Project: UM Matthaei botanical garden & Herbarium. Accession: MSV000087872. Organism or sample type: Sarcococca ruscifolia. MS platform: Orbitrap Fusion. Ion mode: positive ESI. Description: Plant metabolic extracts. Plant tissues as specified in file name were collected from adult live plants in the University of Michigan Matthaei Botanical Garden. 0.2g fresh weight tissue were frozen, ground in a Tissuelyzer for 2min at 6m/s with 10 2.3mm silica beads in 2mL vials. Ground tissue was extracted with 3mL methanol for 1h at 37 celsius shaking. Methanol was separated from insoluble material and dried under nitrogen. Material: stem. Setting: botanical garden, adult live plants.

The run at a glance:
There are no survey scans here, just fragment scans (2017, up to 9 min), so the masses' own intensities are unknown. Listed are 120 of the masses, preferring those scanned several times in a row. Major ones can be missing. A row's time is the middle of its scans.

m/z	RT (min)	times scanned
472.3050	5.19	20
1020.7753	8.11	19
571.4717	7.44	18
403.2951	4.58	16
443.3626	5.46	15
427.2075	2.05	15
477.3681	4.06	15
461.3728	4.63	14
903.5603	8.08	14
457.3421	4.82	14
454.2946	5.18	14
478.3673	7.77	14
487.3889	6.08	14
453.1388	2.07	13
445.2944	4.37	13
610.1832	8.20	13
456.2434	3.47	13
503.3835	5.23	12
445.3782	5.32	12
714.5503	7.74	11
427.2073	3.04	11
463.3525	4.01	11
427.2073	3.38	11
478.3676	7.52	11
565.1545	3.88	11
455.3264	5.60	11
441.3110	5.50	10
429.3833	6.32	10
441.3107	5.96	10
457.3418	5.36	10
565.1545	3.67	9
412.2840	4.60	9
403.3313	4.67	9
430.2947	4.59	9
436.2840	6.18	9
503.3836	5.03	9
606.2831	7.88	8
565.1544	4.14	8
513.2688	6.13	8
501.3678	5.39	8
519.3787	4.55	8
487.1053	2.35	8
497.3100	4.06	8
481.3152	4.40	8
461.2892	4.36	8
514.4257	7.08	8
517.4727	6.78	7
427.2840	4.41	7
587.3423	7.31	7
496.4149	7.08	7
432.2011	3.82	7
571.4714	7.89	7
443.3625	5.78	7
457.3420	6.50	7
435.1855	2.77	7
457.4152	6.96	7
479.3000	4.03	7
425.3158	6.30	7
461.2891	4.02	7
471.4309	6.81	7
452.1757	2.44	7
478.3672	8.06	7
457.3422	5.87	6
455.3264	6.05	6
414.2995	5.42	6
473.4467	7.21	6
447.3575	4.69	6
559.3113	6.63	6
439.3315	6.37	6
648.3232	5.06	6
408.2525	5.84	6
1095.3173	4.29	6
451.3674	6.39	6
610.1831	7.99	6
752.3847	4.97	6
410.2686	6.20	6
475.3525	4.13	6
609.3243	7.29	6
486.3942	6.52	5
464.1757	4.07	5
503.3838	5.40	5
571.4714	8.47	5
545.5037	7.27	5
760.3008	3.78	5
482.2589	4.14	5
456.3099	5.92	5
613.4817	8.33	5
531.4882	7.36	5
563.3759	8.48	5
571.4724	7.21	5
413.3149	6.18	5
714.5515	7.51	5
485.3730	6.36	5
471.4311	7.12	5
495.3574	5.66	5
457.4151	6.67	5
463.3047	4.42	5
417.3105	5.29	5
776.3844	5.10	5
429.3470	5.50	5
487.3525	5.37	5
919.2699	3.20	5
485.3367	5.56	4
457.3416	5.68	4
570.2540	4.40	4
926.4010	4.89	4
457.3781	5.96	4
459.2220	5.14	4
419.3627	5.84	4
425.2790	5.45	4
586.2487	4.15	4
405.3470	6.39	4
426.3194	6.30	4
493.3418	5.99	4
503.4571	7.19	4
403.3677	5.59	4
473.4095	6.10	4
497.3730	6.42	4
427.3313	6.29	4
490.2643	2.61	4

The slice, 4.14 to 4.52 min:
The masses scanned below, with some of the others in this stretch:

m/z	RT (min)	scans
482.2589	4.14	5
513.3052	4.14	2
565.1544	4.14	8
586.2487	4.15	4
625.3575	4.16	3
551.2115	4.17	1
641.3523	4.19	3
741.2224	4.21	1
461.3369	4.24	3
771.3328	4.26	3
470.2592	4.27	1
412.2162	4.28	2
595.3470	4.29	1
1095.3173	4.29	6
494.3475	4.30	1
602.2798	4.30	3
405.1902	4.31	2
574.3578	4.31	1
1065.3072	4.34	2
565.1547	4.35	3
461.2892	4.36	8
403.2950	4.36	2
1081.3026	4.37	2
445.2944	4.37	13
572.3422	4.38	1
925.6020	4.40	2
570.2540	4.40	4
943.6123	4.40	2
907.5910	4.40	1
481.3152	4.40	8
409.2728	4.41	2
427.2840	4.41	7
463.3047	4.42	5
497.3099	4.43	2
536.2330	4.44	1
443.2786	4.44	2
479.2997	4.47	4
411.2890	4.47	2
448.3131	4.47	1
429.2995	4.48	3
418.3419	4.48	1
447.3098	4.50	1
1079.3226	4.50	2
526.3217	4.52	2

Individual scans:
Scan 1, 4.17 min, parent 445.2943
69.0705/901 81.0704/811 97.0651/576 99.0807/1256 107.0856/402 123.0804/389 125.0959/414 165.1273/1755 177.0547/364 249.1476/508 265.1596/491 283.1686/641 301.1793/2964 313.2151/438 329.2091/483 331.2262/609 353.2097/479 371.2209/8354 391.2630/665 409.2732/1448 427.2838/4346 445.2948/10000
The ion is C27H41O5+.
Annotated peaks:
  445.2948 = C27H41O5+ precursor
  427.2838 = C27H39O4+ loss of H2O
  409.2732 = C27H37O3+ loss of 2 H2O
  391.2630 = C27H35O2+ loss of 3 H2O
  371.2209 = C23H31O4+ loss of C4H10O
  331.2262 = C21H31O3+ loss of C6H10O2
  313.2151 = C21H29O2+ loss of C6H12O3
  301.1793 = C19H25O3+ loss of C8H16O2
  283.1686 = C19H23O2+ loss of C8H18O3
  249.1476 = C15H21O3+ loss of C12H20O2
  177.0547 = C10H9O3+
  165.1273 = C11H17O+
  125.0959 = C8H13O+
  123.0804 = C8H11O+
  107.0856 = C8H11+
  99.0807 = C6H11O+
  97.0651 = C6H9O+
  81.0704 = C6H9+
  69.0705 = C5H9+

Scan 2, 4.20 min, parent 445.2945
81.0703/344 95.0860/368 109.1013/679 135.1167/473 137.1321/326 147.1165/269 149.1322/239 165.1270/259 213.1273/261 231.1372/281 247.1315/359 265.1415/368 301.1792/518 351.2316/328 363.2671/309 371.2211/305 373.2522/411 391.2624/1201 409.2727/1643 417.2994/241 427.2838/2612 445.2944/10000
The ion is C27H41O5+.
Annotated peaks:
  445.2944 = C27H41O5+ precursor
  427.2838 = C27H39O4+ loss of H2O
  417.2994 = C26H41O4+ loss of CO
  409.2727 = C27H37O3+ loss of 2 H2O
  391.2624 = C27H35O2+ loss of 3 H2O
  373.2522 = C27H33O+
  371.2211 = C23H31O4+ loss of C4H10O
  363.2671 = C26H35O+
  351.2316 = C24H31O2+
  301.1792 = C19H25O3+ loss of C8H16O2
  231.1372 = C15H19O2+
  213.1273 = C15H17O+
  165.1270 = C11H17O+
  149.1322 = C11H17+
  147.1165 = C11H15+
  137.1321 = C10H17+
  135.1167 = C10H15+
  109.1013 = C8H13+
  95.0860 = C7H11+
  81.0703 = C6H9+

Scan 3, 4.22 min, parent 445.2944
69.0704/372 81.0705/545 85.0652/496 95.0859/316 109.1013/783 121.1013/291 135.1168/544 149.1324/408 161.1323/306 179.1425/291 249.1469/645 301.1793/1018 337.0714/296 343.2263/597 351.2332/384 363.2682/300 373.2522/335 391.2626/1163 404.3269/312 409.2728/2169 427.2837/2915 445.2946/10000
The ion is C27H41O5+.
Annotated peaks:
  445.2946 = C27H41O5+ precursor
  427.2837 = C27H39O4+ loss of H2O
  409.2728 = C27H37O3+ loss of 2 H2O
  391.2626 = C27H35O2+ loss of 3 H2O
  373.2522 = C27H33O+
  363.2682 = C26H35O+
  343.2263 = C22H31O3+ loss of C5H10O2
  301.1793 = C19H25O3+ loss of C8H16O2
  179.1425 = C12H19O+
  161.1323 = C12H17+
  149.1324 = C11H17+
  135.1168 = C10H15+
  121.1013 = C9H13+
  109.1013 = C8H13+
  95.0859 = C7H11+
  85.0652 = C5H9O+
  81.0705 = C6H9+
  69.0704 = C5H9+

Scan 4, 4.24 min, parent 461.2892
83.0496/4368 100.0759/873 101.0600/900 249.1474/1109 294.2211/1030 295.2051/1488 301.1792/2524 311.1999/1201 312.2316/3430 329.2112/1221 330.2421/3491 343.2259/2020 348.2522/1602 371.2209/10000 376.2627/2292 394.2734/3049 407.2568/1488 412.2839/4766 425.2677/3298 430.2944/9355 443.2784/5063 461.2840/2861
The ion is C27H41O6+. Class: Steroids and steroid derivatives.
Annotated peaks:
  443.2784 = C27H39O5+ loss of H2O
  425.2677 = C27H37O4+ loss of 2 H2O
  407.2568 = C27H35O3+ loss of 3 H2O
  371.2209 = C23H31O4+ loss of C4H10O2
  343.2259 = C22H31O3+ loss of C5H10O3
  329.2112 = C21H29O3+ loss of C6H12O3
  311.1999 = C21H27O2+ loss of C6H14O4
  301.1792 = C19H25O3+ loss of C8H16O3
  295.2051 = C21H27O+ loss of C6H14O5
  101.0600 = C5H9O2+
  83.0496 = C5H7O+

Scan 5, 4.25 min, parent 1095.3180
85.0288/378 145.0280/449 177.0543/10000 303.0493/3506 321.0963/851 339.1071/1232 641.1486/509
C49H59O28+; most likely C49H58O28 as [M+H]+. No structure assigned.
Annotated peaks:
  641.1486 = C31H29O15+
  339.1071 = C16H19O8+
  321.0963 = C16H17O7+
  303.0493 = C15H11O7+
  177.0543 = C10H9O3+
  145.0280 = C9H5O2+

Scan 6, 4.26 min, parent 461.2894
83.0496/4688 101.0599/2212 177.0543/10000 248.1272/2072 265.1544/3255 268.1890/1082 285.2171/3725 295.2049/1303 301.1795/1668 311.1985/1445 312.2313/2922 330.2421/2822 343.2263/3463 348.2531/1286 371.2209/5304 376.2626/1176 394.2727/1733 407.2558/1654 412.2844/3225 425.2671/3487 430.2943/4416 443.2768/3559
The ion is C27H41O6+.

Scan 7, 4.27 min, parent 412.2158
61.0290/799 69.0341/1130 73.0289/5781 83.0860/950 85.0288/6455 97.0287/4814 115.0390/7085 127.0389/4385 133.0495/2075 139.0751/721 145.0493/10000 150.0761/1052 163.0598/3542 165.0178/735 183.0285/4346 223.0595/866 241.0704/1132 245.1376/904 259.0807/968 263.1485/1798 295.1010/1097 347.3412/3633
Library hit: 3-Hexenylvicianoside; C17H30O10; [M+NH4]+; CCC=CCCOC1OC(COC2OCC(O)C(O)C2O)C(O)C(O)C1O. No standard was run, so an isomer is possible.
Annotated peaks:
  263.1485 = C12H23O6+ loss of C5H11NO4
  245.1376 = C12H21O5+ loss of C5H13NO5
  223.0595 = C11H11O5+
  163.0598 = C6H11O5+
  150.0761 = C5H12NO4+
  145.0493 = C6H9O4+
  139.0751 = C8H11O2+
  133.0495 = C5H9O4+
  127.0389 = C6H7O3+
  115.0390 = C5H7O3+
  97.0287 = C5H5O2+
  85.0288 = C4H5O2+
  83.0860 = C6H11+
  73.0289 = C3H5O2+
  69.0341 = C4H5O+
  61.0290 = C2H5O2+

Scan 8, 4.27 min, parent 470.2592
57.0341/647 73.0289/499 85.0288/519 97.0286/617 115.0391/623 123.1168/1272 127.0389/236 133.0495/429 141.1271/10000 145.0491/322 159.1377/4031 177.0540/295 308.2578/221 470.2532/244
C20H40NO11+; most likely C20H36O11 as [M+NH4]+. No structure assigned.
Annotated peaks:
  159.1377 = C9H19O2+
  141.1271 = C9H17O+
  133.0495 = C5H9O4+
  123.1168 = C9H15+
  115.0391 = C5H7O3+
  97.0286 = C5H5O2+
  85.0288 = C4H5O2+
  73.0289 = C3H5O2+
  57.0341 = C3H5O+

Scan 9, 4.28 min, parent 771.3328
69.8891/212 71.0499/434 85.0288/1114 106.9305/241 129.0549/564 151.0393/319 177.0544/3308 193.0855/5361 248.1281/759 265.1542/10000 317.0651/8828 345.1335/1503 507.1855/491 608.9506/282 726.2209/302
Small ions: 129.0549 C6H9O3+, 85.0288 C4H5O2+. Formula: undetermined. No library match.

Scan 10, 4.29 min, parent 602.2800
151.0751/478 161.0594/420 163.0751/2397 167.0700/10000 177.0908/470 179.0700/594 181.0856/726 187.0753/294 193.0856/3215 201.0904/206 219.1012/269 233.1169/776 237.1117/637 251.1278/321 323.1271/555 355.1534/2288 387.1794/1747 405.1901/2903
[M+NH4]+ of C28H40O13; a weak lead is COc1cc(CC(CO)C(COC2OC(CO)C(O)C(O)C2O)Cc2cc(OC)c(O)c(OC)c2)cc(OC)c1O or something close to it.
Annotated peaks:
  405.1901 = C22H29O7+ loss of C6H15NO6
  323.1271 = C20H19O4+
  237.1117 = C13H17O4+
  233.1169 = C14H17O3+
  193.0856 = C11H13O3+
  181.0856 = C10H13O3+
  179.0700 = C10H11O3+
  177.0908 = C11H13O2+
  167.0700 = C9H11O3+
  163.0751 = C10H11O2+
  161.0594 = C10H9O2+
  151.0751 = C9H11O2+
Possible structures for C28H40O13 [M+NH4]+ (probability):
  COc1cc(CC(CO)C(COC2OC(CO)C(O)C(O)C2O)Cc2cc(OC)c(O)c(OC)c2)cc(OC)c1O 0.23
  COCC(Cc1cc(OC)c(O)c(OC)c1)C(COC1OC(CO)C(O)C(O)C1O)Cc1cc(O)c(O)c(OC)c1 0.04
  COc1cc(CC(CO)C(CO)Cc2cc(OC)c(OC3OC(CO)C(O)C(O)C3O)c(OC)c2)cc(OC)c1O 0.03
  something else 0.70

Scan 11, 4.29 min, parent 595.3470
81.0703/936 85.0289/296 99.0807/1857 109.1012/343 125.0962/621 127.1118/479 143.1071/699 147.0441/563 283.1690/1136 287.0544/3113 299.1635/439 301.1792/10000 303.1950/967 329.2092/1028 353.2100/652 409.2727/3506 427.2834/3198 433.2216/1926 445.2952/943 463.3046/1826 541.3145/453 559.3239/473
The ion is C32H51O10+.
Annotated peaks:
  541.3145 = C32H45O7+ loss of 3 H2O
  463.3046 = C27H43O6+ loss of C5H8O4
  445.2952 = C27H41O5+ loss of C5H10O5
  433.2216 = C24H33O7+ loss of C8H18O3
  427.2834 = C27H39O4+ loss of C5H12O6
  303.1950 = C19H27O3+
  301.1792 = C19H25O3+
  299.1635 = C19H23O3+
  287.0544 = C15H11O6+
  283.1690 = C19H23O2+
  147.0441 = C9H7O2+
  143.1071 = C8H15O2+
  127.1118 = C8H15O+
  125.0962 = C8H13O+
  99.0807 = C6H11O+
  81.0703 = C6H9+

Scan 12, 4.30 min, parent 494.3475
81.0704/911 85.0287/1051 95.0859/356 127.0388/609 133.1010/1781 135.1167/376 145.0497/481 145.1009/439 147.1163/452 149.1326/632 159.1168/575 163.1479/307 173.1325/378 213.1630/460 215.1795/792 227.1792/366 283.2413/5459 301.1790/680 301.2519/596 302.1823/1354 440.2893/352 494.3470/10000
Ranked ion formulas (unconfirmed): C28H48NO6+ 0.59. If C28H48NO6+: fragments: 301.2519 C21H33O+, 283.2413 C21H31+, 227.1792 C17H23+, 215.1795 C16H23+, 213.1630 C16H21+, 173.1325 C13H17+, 163.1479 C12H19+, 159.1168 C12H15+, 149.1326 C11H17+, 147.1163 C11H15+, 145.1009 C11H13+, 145.0497 C6H9O4+, 135.1167 C10H15+, 133.1010 C10H13+, 127.0388 C6H7O3+, 95.0859 C7H11+, 85.0287 C4H5O2+, 81.0704 C6H9+. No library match.

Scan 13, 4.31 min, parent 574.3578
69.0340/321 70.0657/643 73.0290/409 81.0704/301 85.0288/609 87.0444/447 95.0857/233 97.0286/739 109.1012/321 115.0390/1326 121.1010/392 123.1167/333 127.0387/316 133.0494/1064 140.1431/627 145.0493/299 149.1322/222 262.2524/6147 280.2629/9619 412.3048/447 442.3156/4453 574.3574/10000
Neutral losses: C5H8O4 to 442.3156. Ranked ion formulas (unconfirmed): C29H52NO10+ 0.71. If C29H52NO10+: fragment formulas: 442.3156 C24H44NO6+, 412.3048 C23H42NO5+, 280.2629 C18H34NO+, 262.2524 C18H32N+, 133.0494 C5H9O4+, 121.1010 C9H13+, 115.0390 C5H7O3+, 97.0286 C5H5O2+, 87.0444 C4H7O2+, 85.0288 C4H5O2+, 73.0290 C3H5O2+. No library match.

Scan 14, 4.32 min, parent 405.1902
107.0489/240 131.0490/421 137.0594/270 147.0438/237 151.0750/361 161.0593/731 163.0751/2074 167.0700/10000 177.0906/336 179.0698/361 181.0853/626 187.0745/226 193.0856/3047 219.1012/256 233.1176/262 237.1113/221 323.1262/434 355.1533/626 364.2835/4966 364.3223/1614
The ion is C22H29O7+.
Annotated peaks:
  355.1533 = C21H23O5+
  193.0856 = C11H13O3+
  181.0853 = C10H13O3+
  167.0700 = C9H11O3+
  163.0751 = C10H11O2+
  161.0593 = C10H9O2+
  131.0490 = C9H7O+

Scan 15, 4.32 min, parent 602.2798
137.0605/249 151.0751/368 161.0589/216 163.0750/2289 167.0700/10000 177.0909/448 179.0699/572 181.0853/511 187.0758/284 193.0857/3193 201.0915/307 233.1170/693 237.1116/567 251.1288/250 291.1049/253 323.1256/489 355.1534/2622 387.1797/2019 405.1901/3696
[M+NH4]+ of C28H40O13; a weak lead is COc1cc(CC(CO)C(COC2OC(CO)C(O)C(O)C2O)Cc2cc(OC)c(O)c(OC)c2)cc(OC)c1O or something close to it.
Annotated peaks:
  405.1901 = C22H29O7+ loss of C6H15NO6
  237.1116 = C13H17O4+
  233.1170 = C14H17O3+
  193.0857 = C11H13O3+
  181.0853 = C10H13O3+
  179.0699 = C10H11O3+
  177.0909 = C11H13O2+
  167.0700 = C9H11O3+
  163.0750 = C10H11O2+
Possible structures for C28H40O13 [M+NH4]+ (probability):
  COc1cc(CC(CO)C(COC2OC(CO)C(O)C(O)C2O)Cc2cc(OC)c(O)c(OC)c2)cc(OC)c1O 0.23
  COCC(Cc1cc(OC)c(O)c(OC)c1)C(COC1OC(CO)C(O)C(O)C1O)Cc1cc(O)c(O)c(OC)c1 0.04
  COc1cc(CC(CO)C(CO)Cc2cc(OC)c(OC3OC(CO)C(O)C(O)C3O)c(OC)c2)cc(OC)c1O 0.03
  something else 0.70

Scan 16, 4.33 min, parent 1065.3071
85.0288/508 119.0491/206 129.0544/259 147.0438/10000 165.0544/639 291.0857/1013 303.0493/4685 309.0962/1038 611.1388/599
C48H57O27+; most likely C48H56O27 as [M+H]+. No structure assigned. Class: Flavonoids.
Annotated peaks:
  611.1388 = C30H27O14+
  309.0962 = C15H17O7+
  303.0493 = C15H11O7+
  291.0857 = C15H15O6+
  165.0544 = C9H9O3+
  147.0438 = C9H7O2+
  85.0288 = C4H5O2+

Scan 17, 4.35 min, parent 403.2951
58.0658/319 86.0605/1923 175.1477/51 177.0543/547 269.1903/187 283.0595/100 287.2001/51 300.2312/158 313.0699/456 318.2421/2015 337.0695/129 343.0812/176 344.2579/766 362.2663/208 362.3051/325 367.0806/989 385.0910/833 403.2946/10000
Tentative composition C24H39N2O3+.
Annotated peaks:
  403.2946 = C24H39N2O3+ precursor
  344.2579 = C22H34NO2+ loss of C2H5NO
  318.2421 = C20H32NO2+ loss of C4H7NO
  300.2312 = C20H30NO+ loss of C4H9NO2
  269.1903 = C19H25O+ loss of C5H14N2O2
  177.0543 = C10H9O3+
  86.0605 = C4H8NO+
  58.0658 = C3H8N+

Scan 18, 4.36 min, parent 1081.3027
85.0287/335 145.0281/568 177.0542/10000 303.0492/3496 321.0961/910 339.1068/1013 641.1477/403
Level 3: related to the [M+H]+ ion of Camelliquercetiside A, CC1OC(OCC2OC(Oc3c(-c4ccc(O)c(O)c4)oc4cc(O)cc(O)c4c3=O)C(OC(=O)C=Cc3ccc(O)cc3)C(OC3OCC(O)C(O)C3O)C2O)C(O)C(OC2OC(CO)C(O)C(O)C2O)C1O, with +CH2O (+30.0106 Da). (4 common, 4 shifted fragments) Ion C48H57O28+, neutral C48H56O28. Treat the relationship as a lead only.
Annotated peaks:
  339.1068 = C16H19O8+
  321.0961 = C16H17O7+
  303.0492 = C15H11O7+
  177.0542 = C10H9O3+
  85.0287 = C4H5O2+

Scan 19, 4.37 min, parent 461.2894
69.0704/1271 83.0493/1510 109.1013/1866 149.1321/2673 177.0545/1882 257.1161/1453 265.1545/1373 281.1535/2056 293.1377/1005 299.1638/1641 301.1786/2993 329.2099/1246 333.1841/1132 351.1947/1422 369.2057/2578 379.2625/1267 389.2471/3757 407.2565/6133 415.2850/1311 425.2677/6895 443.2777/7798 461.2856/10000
Neutral losses: 2 H2O to 425.2677, CH2O2 to 415.2850. Small ions: 149.1321 C11H17+, 109.1013 C8H13+, 83.0493 C5H7O+. Formula: undetermined. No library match.

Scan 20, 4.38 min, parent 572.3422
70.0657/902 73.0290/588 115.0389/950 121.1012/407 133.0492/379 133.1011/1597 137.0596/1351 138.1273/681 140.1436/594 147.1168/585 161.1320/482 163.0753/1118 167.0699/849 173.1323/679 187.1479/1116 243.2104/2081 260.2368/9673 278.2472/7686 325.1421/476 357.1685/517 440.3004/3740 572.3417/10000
Tentative composition C29H50NO10+.
Annotated peaks:
  572.3417 = C29H50NO10+ precursor
  440.3004 = C24H42NO6+ loss of C5H8O4
  278.2472 = C18H32NO+
  260.2368 = C18H30N+
  243.2104 = C18H27+
  187.1479 = C14H19+
  173.1323 = C13H17+
  167.0699 = C9H11O3+
  163.0753 = C10H11O2+
  161.1320 = C12H17+
  147.1168 = C11H15+
  140.1436 = C9H18N+
  138.1273 = C9H16N+
  137.0596 = C8H9O2+
  133.1011 = C10H13+
  121.1012 = C9H13+
  115.0389 = C5H7O3+
  73.0290 = C3H5O2+
  70.0657 = C4H8N+

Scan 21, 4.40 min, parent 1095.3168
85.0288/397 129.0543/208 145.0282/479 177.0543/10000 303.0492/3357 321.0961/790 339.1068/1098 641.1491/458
C49H59O28+; most likely C49H58O28 as [M+H]+. No structure assigned.
Annotated peaks:
  641.1491 = C31H29O15+
  339.1068 = C16H19O8+
  321.0961 = C16H17O7+
  303.0492 = C15H11O7+
  177.0543 = C10H9O3+
  145.0282 = C9H5O2+

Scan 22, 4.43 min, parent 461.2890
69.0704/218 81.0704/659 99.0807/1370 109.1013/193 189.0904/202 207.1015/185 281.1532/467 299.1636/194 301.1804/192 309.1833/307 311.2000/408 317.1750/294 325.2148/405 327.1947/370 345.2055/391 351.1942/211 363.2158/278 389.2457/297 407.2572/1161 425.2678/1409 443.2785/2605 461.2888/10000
The ion is C27H41O6+. Class: Steroids and steroid derivatives.
Annotated peaks:
  461.2888 = C27H41O6+ precursor
  443.2785 = C27H39O5+ loss of H2O
  425.2678 = C27H37O4+ loss of 2 H2O
  407.2572 = C27H35O3+ loss of 3 H2O
  363.2158 = C21H31O5+ loss of C6H10O
  345.2055 = C21H29O4+ loss of C6H12O2
  327.1947 = C21H27O3+ loss of C6H14O3
  317.1750 = C19H25O4+ loss of C8H16O2
  311.2000 = C21H27O2+ loss of C6H14O4
  301.1804 = C19H25O3+ loss of C8H16O3
  299.1636 = C19H23O3+ loss of C8H18O3
  207.1015 = C12H15O3+
  189.0904 = C12H13O2+
  109.1013 = C8H13+
  99.0807 = C6H11O+
  81.0704 = C6H9+
  69.0704 = C5H9+
Possible structures (probability):
  CC1(C)CCC(C(C)(O)C2CCC3(O)C4=CC(=O)C5CC(=O)C(O)CC5(C)C4CCC23C)O1 as [M+H]+ (in silico) 0.05
  CC(C)=CCC(O)C(C)(O)C1CCC2(O)C3=CC(=O)C4CC(O)C(O)CC4(C)C3=CCC12C as [M+H]+ 0.04
  C=C(C)CCC(O)C(C)(O)C1CCC2(O)C3=CC(=O)C4CC(O)C(O)CC4(C)C3C(O)CC12C as [M+H-H2O]+ 0.03
  something else 0.88

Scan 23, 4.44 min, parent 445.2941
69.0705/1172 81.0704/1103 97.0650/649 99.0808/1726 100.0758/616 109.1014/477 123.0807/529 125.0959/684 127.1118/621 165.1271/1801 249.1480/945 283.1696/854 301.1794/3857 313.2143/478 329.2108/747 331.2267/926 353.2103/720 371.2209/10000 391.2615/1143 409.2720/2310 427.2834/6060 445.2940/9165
The ion is C27H41O5+.
Annotated peaks:
  445.2940 = C27H41O5+ precursor
  427.2834 = C27H39O4+ loss of H2O
  371.2209 = C23H31O4+ loss of C4H10O
  331.2267 = C21H31O3+ loss of C6H10O2
  329.2108 = C21H29O3+ loss of C6H12O2
  301.1794 = C19H25O3+ loss of C8H16O2
  283.1696 = C19H23O2+ loss of C8H18O3
  249.1480 = C15H21O3+ loss of C12H20O2
  165.1271 = C11H17O+
  127.1118 = C8H15O+
  125.0959 = C8H13O+
  123.0807 = C8H11O+
  109.1014 = C8H13+
  99.0808 = C6H11O+
  97.0650 = C6H9O+
  81.0704 = C6H9+
  69.0705 = C5H9+

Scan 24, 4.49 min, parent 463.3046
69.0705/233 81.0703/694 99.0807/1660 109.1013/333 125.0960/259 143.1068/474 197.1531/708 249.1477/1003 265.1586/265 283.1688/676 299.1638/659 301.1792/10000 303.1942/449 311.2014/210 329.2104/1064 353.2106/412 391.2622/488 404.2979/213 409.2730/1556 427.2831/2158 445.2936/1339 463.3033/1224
[M+H-H2O]+ of Ecdysterone (C27H44O7); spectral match. CC(C)(O)CCC(O)C(C)(O)C1CCC2(O)C3=CC(=O)C4CC(O)C(O)CC4(C)C3CCC12C.
Annotated peaks:
  463.3033 = C27H43O6+ precursor
  445.2936 = C27H41O5+ loss of H2O
  427.2831 = C27H39O4+ loss of 2 H2O
  409.2730 = C27H37O3+ loss of 3 H2O
  391.2622 = C27H35O2+
  329.2104 = C21H29O3+ loss of C6H14O3
  301.1792 = C19H25O3+ loss of C8H18O3
  143.1068 = C8H15O2+
  125.0960 = C8H13O+
  109.1013 = C8H13+
  99.0807 = C6H11O+
  81.0703 = C6H9+
  69.0705 = C5H9+

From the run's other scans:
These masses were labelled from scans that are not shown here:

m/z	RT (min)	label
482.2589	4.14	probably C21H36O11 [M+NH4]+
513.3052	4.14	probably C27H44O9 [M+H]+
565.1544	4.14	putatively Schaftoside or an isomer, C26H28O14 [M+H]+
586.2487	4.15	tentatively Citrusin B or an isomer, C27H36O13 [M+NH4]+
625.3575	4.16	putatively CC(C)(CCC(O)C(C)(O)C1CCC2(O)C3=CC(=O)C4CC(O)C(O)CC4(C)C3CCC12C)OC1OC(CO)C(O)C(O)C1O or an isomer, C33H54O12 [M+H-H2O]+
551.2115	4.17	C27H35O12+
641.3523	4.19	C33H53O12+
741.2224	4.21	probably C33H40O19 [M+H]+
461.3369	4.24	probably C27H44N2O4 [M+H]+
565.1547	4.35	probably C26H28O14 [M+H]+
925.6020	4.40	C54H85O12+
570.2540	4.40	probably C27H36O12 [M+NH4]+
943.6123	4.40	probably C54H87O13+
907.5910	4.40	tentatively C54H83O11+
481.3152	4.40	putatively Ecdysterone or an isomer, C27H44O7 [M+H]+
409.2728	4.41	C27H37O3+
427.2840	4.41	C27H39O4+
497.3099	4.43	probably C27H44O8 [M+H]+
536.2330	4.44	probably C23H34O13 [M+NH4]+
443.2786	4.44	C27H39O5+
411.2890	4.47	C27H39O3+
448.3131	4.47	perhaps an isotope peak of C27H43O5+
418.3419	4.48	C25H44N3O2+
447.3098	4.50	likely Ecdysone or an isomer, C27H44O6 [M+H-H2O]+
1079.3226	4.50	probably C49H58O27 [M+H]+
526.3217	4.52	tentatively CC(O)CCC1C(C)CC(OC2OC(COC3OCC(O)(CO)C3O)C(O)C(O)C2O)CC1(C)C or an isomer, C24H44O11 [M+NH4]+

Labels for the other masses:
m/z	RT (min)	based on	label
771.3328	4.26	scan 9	unknown
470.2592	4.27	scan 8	probably C20H36O11 [M+NH4]+
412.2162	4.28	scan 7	putatively 3-Hexenylvicianoside or an isomer, C17H30O10 [M+NH4]+
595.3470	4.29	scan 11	C32H51O10+
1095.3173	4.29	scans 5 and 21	probably C49H58O28 [M+H]+
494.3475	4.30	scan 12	unknown
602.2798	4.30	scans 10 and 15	tentatively COc1cc(CC(CO)C(COC2OC(CO)C(O)C(O)C2O)Cc2cc(OC)c(O)c(OC)c2)cc(OC)c1O or an isomer, C28H40O13 [M+NH4]+
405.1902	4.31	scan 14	C22H29O7+
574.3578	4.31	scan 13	unknown
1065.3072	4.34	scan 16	probably C48H56O27 [M+H]+
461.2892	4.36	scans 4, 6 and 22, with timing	probably [M+H-2H2O]+ of the molecule that gives 497.3099 (C27H44O8)
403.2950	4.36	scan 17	tentatively C24H39N2O3+
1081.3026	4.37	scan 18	probably C48H56O28 [M+H]+
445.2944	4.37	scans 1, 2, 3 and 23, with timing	probably [M+H-2H2O]+ of the molecule that gives 481.3152 (putatively Ecdysterone or an isomer)
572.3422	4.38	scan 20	tentatively C29H50NO10+
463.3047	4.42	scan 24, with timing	probably [M+H-H2O]+ of the molecule that gives 481.3152 (putatively Ecdysterone or an isomer)
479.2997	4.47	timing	probably [M+H-H2O]+ of the molecule that gives 497.3099 (C27H44O8)
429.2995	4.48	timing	probably [M+H-2H2O]+ of the molecule that gives 447.3098 (likely Ecdysone or an isomer)

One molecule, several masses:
- At 4.40 min, 3 masses probably come from one molecule, putatively Ecdysterone or an isomer (C27H44O7): 481.3152 [M+H]+, 463.3047 [M+H-H2O]+ and 445.2944 [M+H-2H2O]+.
- At 4.43 min, 3 masses probably come from one molecule, C27H44O8: 497.3099 [M+H]+, 479.2997 [M+H-H2O]+ and 461.2892 [M+H-2H2O]+.
- At 4.50 min, 2 masses probably come from one molecule, likely Ecdysone or an isomer (C27H44O6): 447.3098 [M+H-H2O]+ and 429.2995 [M+H-2H2O]+.